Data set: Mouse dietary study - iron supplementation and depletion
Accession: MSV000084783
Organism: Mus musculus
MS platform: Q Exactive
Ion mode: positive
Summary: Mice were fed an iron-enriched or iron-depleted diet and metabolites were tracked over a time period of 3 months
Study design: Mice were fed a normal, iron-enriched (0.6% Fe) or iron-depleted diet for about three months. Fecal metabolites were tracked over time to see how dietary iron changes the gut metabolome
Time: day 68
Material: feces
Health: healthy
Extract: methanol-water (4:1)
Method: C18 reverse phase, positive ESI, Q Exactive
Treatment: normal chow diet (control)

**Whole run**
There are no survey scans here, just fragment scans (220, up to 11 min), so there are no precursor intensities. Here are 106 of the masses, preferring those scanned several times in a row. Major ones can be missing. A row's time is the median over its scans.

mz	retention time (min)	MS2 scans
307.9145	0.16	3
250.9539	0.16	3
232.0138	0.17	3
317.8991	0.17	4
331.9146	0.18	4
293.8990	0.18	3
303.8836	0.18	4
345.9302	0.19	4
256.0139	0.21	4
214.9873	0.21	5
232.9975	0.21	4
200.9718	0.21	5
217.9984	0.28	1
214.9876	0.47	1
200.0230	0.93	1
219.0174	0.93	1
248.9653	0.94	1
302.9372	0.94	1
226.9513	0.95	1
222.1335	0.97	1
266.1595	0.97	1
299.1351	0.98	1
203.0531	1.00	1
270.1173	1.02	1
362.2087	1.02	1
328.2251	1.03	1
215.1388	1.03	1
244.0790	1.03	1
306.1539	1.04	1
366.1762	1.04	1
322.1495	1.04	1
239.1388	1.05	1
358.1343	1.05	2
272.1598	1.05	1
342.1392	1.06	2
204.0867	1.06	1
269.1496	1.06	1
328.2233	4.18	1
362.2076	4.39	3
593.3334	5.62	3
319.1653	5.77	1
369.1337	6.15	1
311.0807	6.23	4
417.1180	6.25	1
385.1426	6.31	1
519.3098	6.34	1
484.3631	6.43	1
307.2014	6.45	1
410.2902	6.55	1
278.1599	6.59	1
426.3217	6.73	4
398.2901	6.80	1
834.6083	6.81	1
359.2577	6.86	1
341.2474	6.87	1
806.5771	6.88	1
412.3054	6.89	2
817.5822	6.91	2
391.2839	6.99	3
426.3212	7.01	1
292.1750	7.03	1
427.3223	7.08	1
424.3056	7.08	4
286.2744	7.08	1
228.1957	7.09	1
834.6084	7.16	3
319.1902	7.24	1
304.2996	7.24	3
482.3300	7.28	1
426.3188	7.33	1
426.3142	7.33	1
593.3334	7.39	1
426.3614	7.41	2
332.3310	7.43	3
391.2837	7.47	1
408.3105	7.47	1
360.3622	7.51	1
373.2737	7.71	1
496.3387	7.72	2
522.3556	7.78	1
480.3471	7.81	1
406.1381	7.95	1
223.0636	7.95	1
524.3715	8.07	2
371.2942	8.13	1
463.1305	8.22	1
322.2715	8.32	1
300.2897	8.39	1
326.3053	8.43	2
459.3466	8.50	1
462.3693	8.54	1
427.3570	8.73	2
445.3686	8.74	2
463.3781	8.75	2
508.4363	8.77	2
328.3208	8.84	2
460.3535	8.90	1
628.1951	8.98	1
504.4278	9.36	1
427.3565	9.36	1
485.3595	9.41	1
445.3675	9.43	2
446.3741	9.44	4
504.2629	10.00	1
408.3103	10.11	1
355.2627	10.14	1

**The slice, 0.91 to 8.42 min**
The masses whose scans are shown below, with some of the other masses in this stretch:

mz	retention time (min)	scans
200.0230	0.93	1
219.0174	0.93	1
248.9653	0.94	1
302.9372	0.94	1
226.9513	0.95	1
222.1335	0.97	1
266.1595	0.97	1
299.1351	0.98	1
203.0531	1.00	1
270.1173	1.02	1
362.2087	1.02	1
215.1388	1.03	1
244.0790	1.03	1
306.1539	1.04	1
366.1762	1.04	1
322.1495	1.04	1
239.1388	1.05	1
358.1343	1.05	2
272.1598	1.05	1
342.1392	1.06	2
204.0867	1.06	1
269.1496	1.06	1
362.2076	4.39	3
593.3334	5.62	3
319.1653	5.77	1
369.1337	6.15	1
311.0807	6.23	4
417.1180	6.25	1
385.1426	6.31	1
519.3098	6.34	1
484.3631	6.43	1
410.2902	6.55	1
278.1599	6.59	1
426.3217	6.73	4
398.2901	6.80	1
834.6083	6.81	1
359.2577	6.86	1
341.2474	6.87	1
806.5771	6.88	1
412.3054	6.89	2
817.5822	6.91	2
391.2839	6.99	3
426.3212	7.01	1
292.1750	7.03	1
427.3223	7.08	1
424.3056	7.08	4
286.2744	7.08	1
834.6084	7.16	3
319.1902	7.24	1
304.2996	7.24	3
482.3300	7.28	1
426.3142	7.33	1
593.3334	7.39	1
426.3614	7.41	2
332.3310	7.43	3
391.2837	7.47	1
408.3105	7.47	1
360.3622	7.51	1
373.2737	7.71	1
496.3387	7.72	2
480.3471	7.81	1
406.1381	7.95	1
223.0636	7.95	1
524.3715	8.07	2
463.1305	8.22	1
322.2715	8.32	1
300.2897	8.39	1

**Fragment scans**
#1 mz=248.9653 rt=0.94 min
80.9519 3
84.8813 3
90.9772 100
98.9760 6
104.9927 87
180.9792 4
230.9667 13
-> Reads as inorganic or metal-containing ion. Estimated probability 0.80.

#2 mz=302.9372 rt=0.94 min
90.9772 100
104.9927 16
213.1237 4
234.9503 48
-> Reads as inorganic or metal-containing ion. Estimated probability 0.80.

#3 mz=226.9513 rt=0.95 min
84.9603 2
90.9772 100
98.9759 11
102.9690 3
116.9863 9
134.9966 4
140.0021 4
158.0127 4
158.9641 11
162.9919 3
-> Reads as salt cluster ion. Estimated probability 0.95.

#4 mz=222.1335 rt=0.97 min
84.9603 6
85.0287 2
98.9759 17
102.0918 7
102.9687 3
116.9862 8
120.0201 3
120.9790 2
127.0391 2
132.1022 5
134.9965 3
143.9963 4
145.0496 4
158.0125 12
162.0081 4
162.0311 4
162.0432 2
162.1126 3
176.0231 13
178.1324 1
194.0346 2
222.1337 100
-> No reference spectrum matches. Formula: undetermined. Losses from the precursor: C2H4O2 to 162.1126. Small ions: 132.1022 C6H14NO2+, 102.0918 C5H12NO+.

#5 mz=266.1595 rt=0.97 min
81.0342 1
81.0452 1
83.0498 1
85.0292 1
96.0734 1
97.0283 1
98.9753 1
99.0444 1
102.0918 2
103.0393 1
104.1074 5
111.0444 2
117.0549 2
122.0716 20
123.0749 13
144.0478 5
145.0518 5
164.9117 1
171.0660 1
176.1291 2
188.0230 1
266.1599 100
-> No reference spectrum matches. Formula: undetermined. Losses from the precursor: C6H10O5 to 104.1074. Small ions: 117.0549 C5H9O3+, 104.1074 C5H14NO+, 102.0918 C5H12NO+, 81.0452 C4H5N2+, 81.0342 C5H5O+.

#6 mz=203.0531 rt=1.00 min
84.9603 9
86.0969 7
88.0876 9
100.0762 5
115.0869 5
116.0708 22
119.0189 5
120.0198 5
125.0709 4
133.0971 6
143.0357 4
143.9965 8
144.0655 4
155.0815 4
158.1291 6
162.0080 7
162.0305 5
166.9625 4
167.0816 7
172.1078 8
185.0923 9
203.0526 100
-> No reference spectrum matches. Formula: undetermined.

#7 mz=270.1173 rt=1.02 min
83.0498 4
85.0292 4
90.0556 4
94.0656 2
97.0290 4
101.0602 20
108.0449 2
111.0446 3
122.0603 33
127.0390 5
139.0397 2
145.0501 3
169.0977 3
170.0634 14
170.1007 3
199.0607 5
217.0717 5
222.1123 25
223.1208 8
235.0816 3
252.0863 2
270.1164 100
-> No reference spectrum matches. Formula: undetermined. Small ions: 139.0397 C7H7O3+, 122.0603 C7H8NO+, 111.0446 C6H7O2+, 108.0449 C6H6NO+, 101.0602 C5H9O2+, 97.0290 C5H5O2+, 94.0656 C6H8N+, 90.0556 C3H8NO2+, 85.0292 C4H5O2+, 83.0498 C5H7O+.

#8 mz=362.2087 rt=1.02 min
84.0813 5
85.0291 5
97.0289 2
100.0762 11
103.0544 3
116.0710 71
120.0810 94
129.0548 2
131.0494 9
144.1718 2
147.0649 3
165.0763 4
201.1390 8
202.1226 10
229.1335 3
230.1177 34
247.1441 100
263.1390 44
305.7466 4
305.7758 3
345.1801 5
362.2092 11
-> Tentatively Val-Phe-Pro, CC(C)C(N)C(=O)NC(Cc1ccccc1)C(=O)N1CCCC1C(=O)O or a related isomer (C19H27N3O4, [M+H]+). Estimated probability 0.52.
Peak assignments: 84.0813 C5H10N+; 85.0291 C4H5O2+; 100.0762 C5H10NO+; 116.0710 C5H10NO2+; 120.0810 C8H10N+; 131.0494 C9H7O+; 201.1390 C13H17N2+; 202.1226 C13H16NO+; 230.1177 C14H16NO2+; 247.1441 C14H19N2O2+; 263.1390 C14H19N2O3+ loss of C5H9NO; 345.1801 C19H25N2O4+ loss of NH3; 362.2092 C19H28N3O4+ (precursor)

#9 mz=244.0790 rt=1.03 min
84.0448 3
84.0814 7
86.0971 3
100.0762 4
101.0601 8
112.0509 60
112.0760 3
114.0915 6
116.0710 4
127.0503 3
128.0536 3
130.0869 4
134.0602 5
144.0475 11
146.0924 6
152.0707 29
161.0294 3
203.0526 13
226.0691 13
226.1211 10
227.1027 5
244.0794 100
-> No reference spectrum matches. Formula: undetermined. Losses from the precursor: H2O to 226.0691. Small ions: 130.0869 C6H12NO2+, 127.0503 C5H7N2O2+, 116.0710 C5H10NO2+, 114.0915 C6H12NO+, 112.0509 C4H6N3O+, 101.0601 C5H9O2+, 100.0762 C5H10NO+, 86.0971 C5H12N+, 84.0814 C5H10N+.

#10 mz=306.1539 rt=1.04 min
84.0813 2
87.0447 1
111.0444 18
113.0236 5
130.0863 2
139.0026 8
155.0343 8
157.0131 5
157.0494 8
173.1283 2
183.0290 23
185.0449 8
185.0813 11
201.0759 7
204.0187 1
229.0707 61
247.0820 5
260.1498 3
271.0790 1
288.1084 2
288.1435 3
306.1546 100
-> Ion formula probably C13H24NO7+. Estimated probability 0.81.
Peak assignments: 111.0444 C6H7O2+; 113.0236 C5H5O3+; 155.0343 C7H7O4+; 157.0131 C6H5O5+; 157.0494 C7H9O4+; 185.0813 C9H13O4+; 201.0759 C9H13O5+; 229.0707 C10H13O6+; 247.0820 C10H15O7+ loss of C3H9N; 260.1498 C12H22NO5+ loss of CH2O2; 288.1435 C13H22NO6+ loss of H2O; 306.1546 C13H24NO7+ (precursor)

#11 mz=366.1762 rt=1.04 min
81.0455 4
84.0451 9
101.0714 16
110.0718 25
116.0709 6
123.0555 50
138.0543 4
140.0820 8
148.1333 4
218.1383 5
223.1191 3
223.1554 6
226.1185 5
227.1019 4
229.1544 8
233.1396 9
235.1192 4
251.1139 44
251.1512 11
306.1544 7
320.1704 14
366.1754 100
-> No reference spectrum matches. Formula candidates: C16H24N5O5+, score 0.08. Small ions: 148.1333 C7H18NO2+, 140.0820 C6H10N3O+, 123.0555 C6H7N2O+, 116.0709 C5H10NO2+, 101.0714 C4H9N2O+, 84.0451 C4H6NO+, 81.0455 C4H5N2+.

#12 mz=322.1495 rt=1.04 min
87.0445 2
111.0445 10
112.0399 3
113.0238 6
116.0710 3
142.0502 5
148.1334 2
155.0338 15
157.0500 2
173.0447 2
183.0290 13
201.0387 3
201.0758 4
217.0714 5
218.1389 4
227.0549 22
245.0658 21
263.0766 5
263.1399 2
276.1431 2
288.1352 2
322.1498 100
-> Ion formula probably C13H24NO8+. Estimated probability 0.75.
Peak assignments: 87.0445 C4H7O2+; 111.0445 C6H7O2+; 112.0399 C5H6NO2+; 113.0238 C5H5O3+; 116.0710 C5H10NO2+; 142.0502 C6H8NO3+; 148.1334 C7H18NO2+; 155.0338 C7H7O4+; 157.0500 C7H9O4+; 173.0447 C7H9O5+; 201.0758 C9H13O5+; 217.0714 C9H13O6+; 218.1389 C10H20NO4+; 227.0549 C10H11O6+; 245.0658 C10H13O7+; 263.0766 C10H15O8+ loss of C3H9N; 322.1498 C13H24NO8+ (precursor)

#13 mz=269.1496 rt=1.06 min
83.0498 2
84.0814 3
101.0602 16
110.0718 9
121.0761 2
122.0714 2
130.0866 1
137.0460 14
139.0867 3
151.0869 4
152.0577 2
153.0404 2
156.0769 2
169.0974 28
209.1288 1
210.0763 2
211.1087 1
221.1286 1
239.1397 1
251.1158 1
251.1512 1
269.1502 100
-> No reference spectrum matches. Formula: undetermined. Small ions: 151.0869 C8H11N2O+, 130.0866 C6H12NO2+, 122.0714 C6H8N3+, 121.0761 C7H9N2+, 101.0602 C5H9O2+, 84.0814 C5H10N+, 83.0498 C5H7O+.

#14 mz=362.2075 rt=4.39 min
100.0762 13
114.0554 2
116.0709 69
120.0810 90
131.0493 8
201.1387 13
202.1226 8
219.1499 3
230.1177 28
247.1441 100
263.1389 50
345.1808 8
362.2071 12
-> Tentatively Val-Phe-Pro, CC(C)C(N)C(=O)NC(Cc1ccccc1)C(=O)N1CCCC1C(=O)O or a related isomer (C19H27N3O4, [M+H]+). Estimated probability 0.52. Likely class: Carboxylic acids and derivatives.
Peak assignments: 100.0762 C5H10NO+; 116.0709 C5H10NO2+; 120.0810 C8H10N+; 131.0493 C9H7O+; 201.1387 C13H17N2+; 202.1226 C13H16NO+; 230.1177 C14H16NO2+; 247.1441 C14H19N2O2+; 263.1389 C14H19N2O3+ loss of C5H9NO; 345.1808 C19H25N2O4+ loss of NH3; 362.2071 C19H28N3O4+ (precursor)

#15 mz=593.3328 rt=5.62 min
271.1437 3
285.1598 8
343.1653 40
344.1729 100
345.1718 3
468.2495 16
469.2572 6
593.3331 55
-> Likely formula C33H44N4O6 ([M+H]+, ion C33H45N4O6+). Estimated probability 0.74.
Chance of each structure for C33H44N4O6 [M+H]+: 0.16 CCC1=C(C)C(Cc2[nH]c(C=C3N=C(CC4NC(=O)C(C)C4CC)C(C)=C3CCC(=O)O)c(CCC(=O)O)c2C)NC1=O (in silico); 0.84 not listed
Peak assignments: 285.1598 C17H21N2O2+; 343.1653 C19H23N2O4+; 344.1729 C19H24N2O4+•; 468.2495 C26H34N3O5+; 593.3331 C33H45N4O6+ (precursor)

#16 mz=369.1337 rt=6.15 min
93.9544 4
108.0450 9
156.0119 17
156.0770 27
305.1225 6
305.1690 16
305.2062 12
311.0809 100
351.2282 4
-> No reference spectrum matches. Formula candidates: C14H21N6O4S+, score 0.13. Small ions: 156.0770 C6H10N3O2+, 108.0450 C6H6NO+.

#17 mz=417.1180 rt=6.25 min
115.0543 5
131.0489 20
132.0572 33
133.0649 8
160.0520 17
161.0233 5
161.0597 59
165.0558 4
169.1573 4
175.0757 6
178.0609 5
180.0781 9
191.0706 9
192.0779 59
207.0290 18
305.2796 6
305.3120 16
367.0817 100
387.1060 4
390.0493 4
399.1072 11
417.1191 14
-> Tentatively Cleomiscosin C, COc1cc(C2Oc3c(OC)cc4ccc(=O)oc4c3OC2CO)cc(OC)c1O or a related isomer (C21H20O9, [M+H]+). Estimated probability 0.52.
Chance of each structure for C21H20O9 [M+H]+: 0.43 Cleomiscosin C, COc1cc(C2Oc3c(OC)cc4ccc(=O)oc4c3OC2CO)cc(OC)c1O; 0.20 Clemiscosin D, COc1cc(C2Oc3c(c(OC)cc4ccc(=O)oc34)OC2CO)cc(OC)c1O; 0.03 COc1cc2ccc(=O)oc2c2c1OC(CO)C(c1ccc(O)c(OC)c1OC)O2; 0.34 not listed
Peak assignments: 115.0543 C9H7+; 131.0489 C9H7O+; 132.0572 C9H8O+•; 133.0649 C9H9O+; 160.0520 C10H8O2+•; 161.0233 C9H5O3+; 161.0597 C10H9O2+; 165.0558 C9H9O3+; 175.0757 C11H11O2+; 191.0706 C11H11O3+; 192.0779 C11H12O3+•; 207.0290 C10H7O5+; 367.0817 C20H15O7+; 399.1072 C21H19O8+ loss of H2O; 417.1191 C21H21O9+ (precursor)

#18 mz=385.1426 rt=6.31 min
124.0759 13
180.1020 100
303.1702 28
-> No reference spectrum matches. Formula candidates: C17H25N2O6S+, score 0.47. Small ions: 124.0759 C7H10NO+.

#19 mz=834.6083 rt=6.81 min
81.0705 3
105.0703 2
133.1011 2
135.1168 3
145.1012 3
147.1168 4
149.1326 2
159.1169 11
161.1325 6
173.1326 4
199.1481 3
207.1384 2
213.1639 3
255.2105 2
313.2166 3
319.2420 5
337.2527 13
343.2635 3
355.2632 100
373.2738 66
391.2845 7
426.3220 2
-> Ion formula probably C48H84NO10+. Estimated probability 0.62.
Peak assignments: 147.1168 C11H15+; 159.1169 C12H15+; 161.1325 C12H17+; 319.2420 C24H31+; 337.2527 C24H33O+; 355.2632 C24H35O2+; 373.2738 C24H37O3+; 391.2845 C24H39O4+

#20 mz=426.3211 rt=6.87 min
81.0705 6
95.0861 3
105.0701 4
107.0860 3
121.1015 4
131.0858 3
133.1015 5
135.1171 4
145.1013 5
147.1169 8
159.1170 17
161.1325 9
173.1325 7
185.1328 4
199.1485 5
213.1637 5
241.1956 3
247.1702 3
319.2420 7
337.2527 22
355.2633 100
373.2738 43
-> C24H40O5, seen as [M+NH4]+. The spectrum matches cholic acid, C(=O)(O)CCC(C)C1CCC2C3C(O)CC4CC(O)CCC4(C)C3CC(O)C12C (MSI level 2).
Peak assignments: 81.0705 C6H9+; 95.0861 C7H11+; 105.0701 C8H9+; 107.0860 C8H11+; 121.1015 C9H13+; 131.0858 C10H11+; 133.1015 C10H13+; 135.1171 C10H15+; 145.1013 C11H13+; 147.1169 C11H15+; 159.1170 C12H15+; 161.1325 C12H17+; 173.1325 C13H17+; 185.1328 C14H17+; 199.1485 C15H19+; 213.1637 C16H21+; 337.2527 C24H33O+; 355.2633 C24H35O2+; 373.2738 C24H37O3+ loss of 2 H2O + NH3

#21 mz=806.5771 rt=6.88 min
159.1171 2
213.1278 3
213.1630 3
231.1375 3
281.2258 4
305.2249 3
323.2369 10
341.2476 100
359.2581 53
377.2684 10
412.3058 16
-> [2M+NH4]+ of C23H38O5; probably Norcholic acid, CC(CC(=O)O)C1CCC2C3C(O)CC4CC(O)CCC4(C)C3CC(O)C12C or a near isomer. Estimated probability 0.85. Likely class: Steroids and steroid derivatives. This ion alone may not settle the call.
Peak assignments: 323.2369 C23H31O+; 341.2476 C23H33O2+; 359.2581 C23H35O3+; 377.2684 C23H37O4+; 412.3058 C23H42NO5+

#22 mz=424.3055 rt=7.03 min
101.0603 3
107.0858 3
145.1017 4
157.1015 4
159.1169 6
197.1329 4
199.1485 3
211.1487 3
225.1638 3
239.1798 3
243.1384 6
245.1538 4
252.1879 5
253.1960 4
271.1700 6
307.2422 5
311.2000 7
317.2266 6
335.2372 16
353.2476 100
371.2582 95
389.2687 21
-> [M+NH4]+ of C24H38O5; best candidate, uncertain: 3-alpha-7-beta-12-keto, CC(CCC(=O)O)C1CCC2C3C(O)CC4CC(O)CCC4(C)C3CC(=O)C12C. Estimated probability 0.52.
Chance of each structure for C24H38O5 [M+NH4]+: 0.52 3-alpha-7-beta-12-keto, CC(CCC(=O)O)C1CCC2C3C(O)CC4CC(O)CCC4(C)C3CC(=O)C12C; 0.04 CC(CCC(=O)O)C1CCC2C3CC(O)C4CC(O)CCC4(C)C3CC(=O)C12C; 0.44 not listed
Peak assignments: 159.1169 C12H15+; 197.1329 C15H17+; 307.2422 C23H31+; 311.2000 C21H27O2+; 335.2372 C24H31O+; 353.2476 C24H33O2+; 371.2582 C24H35O3+ loss of 2 H2O + NH3; 389.2687 C24H37O4+ loss of H2O + NH3

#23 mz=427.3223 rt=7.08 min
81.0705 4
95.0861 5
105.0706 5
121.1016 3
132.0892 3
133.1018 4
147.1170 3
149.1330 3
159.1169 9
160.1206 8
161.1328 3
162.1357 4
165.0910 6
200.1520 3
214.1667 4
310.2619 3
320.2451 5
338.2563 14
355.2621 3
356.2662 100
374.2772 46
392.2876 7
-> Ion formula probably C24H44NO5+. The selected precursor is its M+1 isotope peak.

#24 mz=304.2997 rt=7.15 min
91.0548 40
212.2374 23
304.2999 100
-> Benzododecinium, CCCCCCCCCCCC[N+](C)(C)Cc1ccccc1 or a close isomer (C21H38N, [M]+). Estimated probability 0.97.
Peak assignments: 91.0548 C7H7+; 212.2374 C14H30N+ loss of C7H8; 304.2999 C21H38N+ (precursor)

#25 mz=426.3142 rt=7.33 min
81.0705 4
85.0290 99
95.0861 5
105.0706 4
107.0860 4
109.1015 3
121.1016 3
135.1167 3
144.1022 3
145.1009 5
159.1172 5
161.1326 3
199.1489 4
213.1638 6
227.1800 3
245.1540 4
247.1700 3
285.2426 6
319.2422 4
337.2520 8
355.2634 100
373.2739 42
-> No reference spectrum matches. Formula: undetermined. Small ions: 95.0861 C7H11+, 85.0290 C4H5O2+.

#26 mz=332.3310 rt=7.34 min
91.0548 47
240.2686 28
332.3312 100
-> Benzyl-dimethyl-tetradecylammonium, CCCCCCCCCCCCCC[N+](C)(C)Cc1ccccc1 or a close isomer (C23H42N, [M]+). Estimated probability 0.97. Likely class: Benzene and substituted derivatives.
Peak assignments: 91.0548 C7H7+; 240.2686 C16H34N+ loss of C7H8; 332.3312 C23H42N+ (precursor)

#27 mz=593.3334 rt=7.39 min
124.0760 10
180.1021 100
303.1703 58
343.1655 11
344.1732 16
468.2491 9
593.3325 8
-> [M+H]+ of C33H44N4O6, probably Urobilinogen, CCC1=C(C)C(Cc2[nH]c(Cc3[nH]c(CC4NC(=O)C(C)=C4CC)c(C)c3CCC(=O)O)c(CCC(=O)O)c2C)NC1=O. Estimated probability 0.71.
Chance of each structure for C33H44N4O6 [M+H]+: 0.71 Urobilinogen, CCC1=C(C)C(Cc2[nH]c(Cc3[nH]c(CC4NC(=O)C(C)=C4CC)c(C)c3CCC(=O)O)c(CCC(=O)O)c2C)NC1=O; 0.06 CCC1=C(C)C(Cc2[nH]c(Cc3[nH]c(CC4NC(=O)C(CC)=C4C)c(C)c3CCC(=O)O)c(CCC(=O)O)c2C)NC1=O; 0.23 not listed
Peak assignments: 124.0760 C7H10NO+; 180.1021 C10H14NO2+; 303.1703 C17H23N2O3+; 343.1655 C19H23N2O4+; 344.1732 C19H24N2O4+•; 468.2491 C26H34N3O5+; 593.3325 C33H45N4O6+ (precursor)

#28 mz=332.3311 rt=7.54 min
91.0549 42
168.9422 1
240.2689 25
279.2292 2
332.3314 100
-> Tentatively Benzyl-dimethyl-tetradecylammonium, CCCCCCCCCCCCCC[N+](C)(C)Cc1ccccc1 or a related isomer (C23H42N, [M]+). Estimated probability 0.58.
Peak assignments: 91.0549 C7H7+; 240.2689 C16H34N+ loss of C7H8; 332.3314 C23H42N+ (precursor)

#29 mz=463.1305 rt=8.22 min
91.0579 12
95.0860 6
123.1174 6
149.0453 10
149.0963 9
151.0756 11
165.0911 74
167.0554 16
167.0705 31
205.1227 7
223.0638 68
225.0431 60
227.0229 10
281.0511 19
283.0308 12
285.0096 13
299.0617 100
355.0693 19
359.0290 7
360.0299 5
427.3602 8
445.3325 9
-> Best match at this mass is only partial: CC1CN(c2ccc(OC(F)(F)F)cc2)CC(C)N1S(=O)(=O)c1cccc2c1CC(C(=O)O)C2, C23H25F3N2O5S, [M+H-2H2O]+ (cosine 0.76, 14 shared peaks). Formula: undetermined. Small ions: 149.0963 C10H13O+, 123.1174 C9H15+, 95.0860 C7H11+.

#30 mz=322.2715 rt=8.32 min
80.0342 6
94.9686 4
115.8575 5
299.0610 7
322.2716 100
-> Composition C18H37NNaO2+; not identified further. This ion alone may not settle the call.

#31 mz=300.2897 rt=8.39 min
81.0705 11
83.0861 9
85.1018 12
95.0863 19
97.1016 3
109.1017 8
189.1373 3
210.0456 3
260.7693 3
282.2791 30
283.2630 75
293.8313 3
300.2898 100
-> [M+H]+ of C18H37NO2; probably Palmitoylethanolamide, CCCCCCCCCCCCCCCC(=O)NCCO or a near isomer. Estimated probability 0.76. Likely class: Organonitrogen compounds.
Peak assignments: 81.0705 C6H9+; 83.0861 C6H11+; 85.1018 C6H13+; 95.0863 C7H11+; 97.1016 C7H13+; 109.1017 C8H13+; 282.2791 C18H36NO+ loss of H2O; 283.2630 C18H35O2+ loss of NH3; 300.2898 C18H38NO2+ (precursor)

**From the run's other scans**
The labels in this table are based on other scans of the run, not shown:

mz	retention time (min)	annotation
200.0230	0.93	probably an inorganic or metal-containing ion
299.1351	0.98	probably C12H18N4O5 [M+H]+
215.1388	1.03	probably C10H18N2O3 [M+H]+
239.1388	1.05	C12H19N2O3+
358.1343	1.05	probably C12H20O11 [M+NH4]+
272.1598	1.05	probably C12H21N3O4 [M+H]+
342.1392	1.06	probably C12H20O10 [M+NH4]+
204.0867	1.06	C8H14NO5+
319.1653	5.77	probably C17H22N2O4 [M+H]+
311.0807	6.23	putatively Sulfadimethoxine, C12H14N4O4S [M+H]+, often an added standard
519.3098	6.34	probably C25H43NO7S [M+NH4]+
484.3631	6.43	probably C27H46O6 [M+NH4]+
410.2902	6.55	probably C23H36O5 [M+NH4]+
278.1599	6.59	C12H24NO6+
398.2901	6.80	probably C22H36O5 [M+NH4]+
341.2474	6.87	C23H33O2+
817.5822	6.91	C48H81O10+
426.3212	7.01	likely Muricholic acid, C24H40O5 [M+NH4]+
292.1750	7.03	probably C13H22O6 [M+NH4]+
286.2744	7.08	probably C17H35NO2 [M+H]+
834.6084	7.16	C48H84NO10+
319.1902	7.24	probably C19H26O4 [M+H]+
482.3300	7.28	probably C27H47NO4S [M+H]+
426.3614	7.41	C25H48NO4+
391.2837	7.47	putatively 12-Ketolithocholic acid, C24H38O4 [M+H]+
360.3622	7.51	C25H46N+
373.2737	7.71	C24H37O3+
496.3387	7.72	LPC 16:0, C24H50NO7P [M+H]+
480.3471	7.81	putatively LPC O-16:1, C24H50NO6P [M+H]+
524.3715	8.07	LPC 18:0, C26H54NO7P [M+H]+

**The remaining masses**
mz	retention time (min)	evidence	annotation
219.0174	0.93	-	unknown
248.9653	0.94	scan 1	probably an inorganic or metal-containing ion
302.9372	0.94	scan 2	probably an inorganic or metal-containing ion
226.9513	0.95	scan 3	probably a salt cluster ion
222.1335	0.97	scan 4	unknown
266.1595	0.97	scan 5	unknown
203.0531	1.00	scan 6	unknown
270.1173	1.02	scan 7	unknown
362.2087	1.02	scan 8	tentatively Val-Phe-Pro or an isomer, C19H27N3O4 [M+H]+
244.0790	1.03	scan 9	unknown
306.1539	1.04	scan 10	tentatively C13H24NO7+
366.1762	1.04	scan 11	unknown
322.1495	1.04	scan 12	tentatively C13H24NO8+
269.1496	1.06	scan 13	unknown
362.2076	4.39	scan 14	tentatively Val-Phe-Pro or an isomer, C19H27N3O4 [M+H]+
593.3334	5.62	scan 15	probably C33H44N4O6 [M+H]+
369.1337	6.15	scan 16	unknown
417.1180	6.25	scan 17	tentatively Cleomiscosin C or an isomer, C21H20O9 [M+H]+
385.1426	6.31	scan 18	unknown
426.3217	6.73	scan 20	putatively cholic acid, C24H40O5 [M+NH4]+
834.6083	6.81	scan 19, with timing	probably [2M+NH4]+ of the molecule that gives 426.3217 (putatively cholic acid)
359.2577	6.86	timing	probably [M+H-2H2O]+ of the molecule that gives 806.5771 (likely Norcholic acid or an isomer)
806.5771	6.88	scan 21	likely Norcholic acid or an isomer, C23H38O5 [2M+NH4]+
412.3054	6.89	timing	probably [M+NH4]+ of the molecule that gives 806.5771 (likely Norcholic acid or an isomer)
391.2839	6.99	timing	probably [M+H-H2O]+ of the molecule that gives 426.3212 (likely Muricholic acid)
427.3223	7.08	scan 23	perhaps an isotope peak of C24H44NO5+
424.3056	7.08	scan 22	tentatively 3-alpha-7-beta-12-keto, C24H38O5 [M+NH4]+
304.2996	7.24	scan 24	Benzododecinium or an isomer, C21H38N [M]+, usually a lab contaminant
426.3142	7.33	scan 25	unknown
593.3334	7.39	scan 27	likely Urobilinogen, C33H44N4O6 [M+H]+
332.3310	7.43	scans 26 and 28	Benzyl-dimethyl-tetradecylammonium or an isomer, C23H42N [M]+, usually a lab contaminant
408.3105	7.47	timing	probably [M+NH4]+ of the molecule that gives 391.2837 (putatively 12-Ketolithocholic acid)
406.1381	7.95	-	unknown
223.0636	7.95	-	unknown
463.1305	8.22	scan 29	unknown
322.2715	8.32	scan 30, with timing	probably [M+Na]+ of the molecule that gives 300.2897 (likely Palmitoylethanolamide or an isomer)
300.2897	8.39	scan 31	likely Palmitoylethanolamide or an isomer, C18H37NO2 [M+H]+

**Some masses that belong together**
- At 6.73 min, 2 masses probably come from one molecule, putatively cholic acid (C24H40O5): 426.3217 [M+NH4]+ and 834.6083 [2M+NH4]+.
- At 6.88 min, 3 masses probably come from one molecule, likely Norcholic acid or an isomer (C23H38O5): 806.5771 [2M+NH4]+, 412.3054 [M+NH4]+ and 359.2577 [M+H-2H2O]+.
- At 7.01 min, 2 masses probably come from one molecule, likely Muricholic acid (C24H40O5): 426.3212 [M+NH4]+ and 391.2839 [M+H-H2O]+.
- At 7.47 min, 2 masses probably come from one molecule, putatively 12-Ketolithocholic acid (C24H38O4): 391.2837 [M+H]+ and 408.3105 [M+NH4]+.
- At 8.39 min, 2 masses probably come from one molecule, likely Palmitoylethanolamide or an isomer (C18H37NO2): 300.2897 [M+H]+ and 322.2715 [M+Na]+.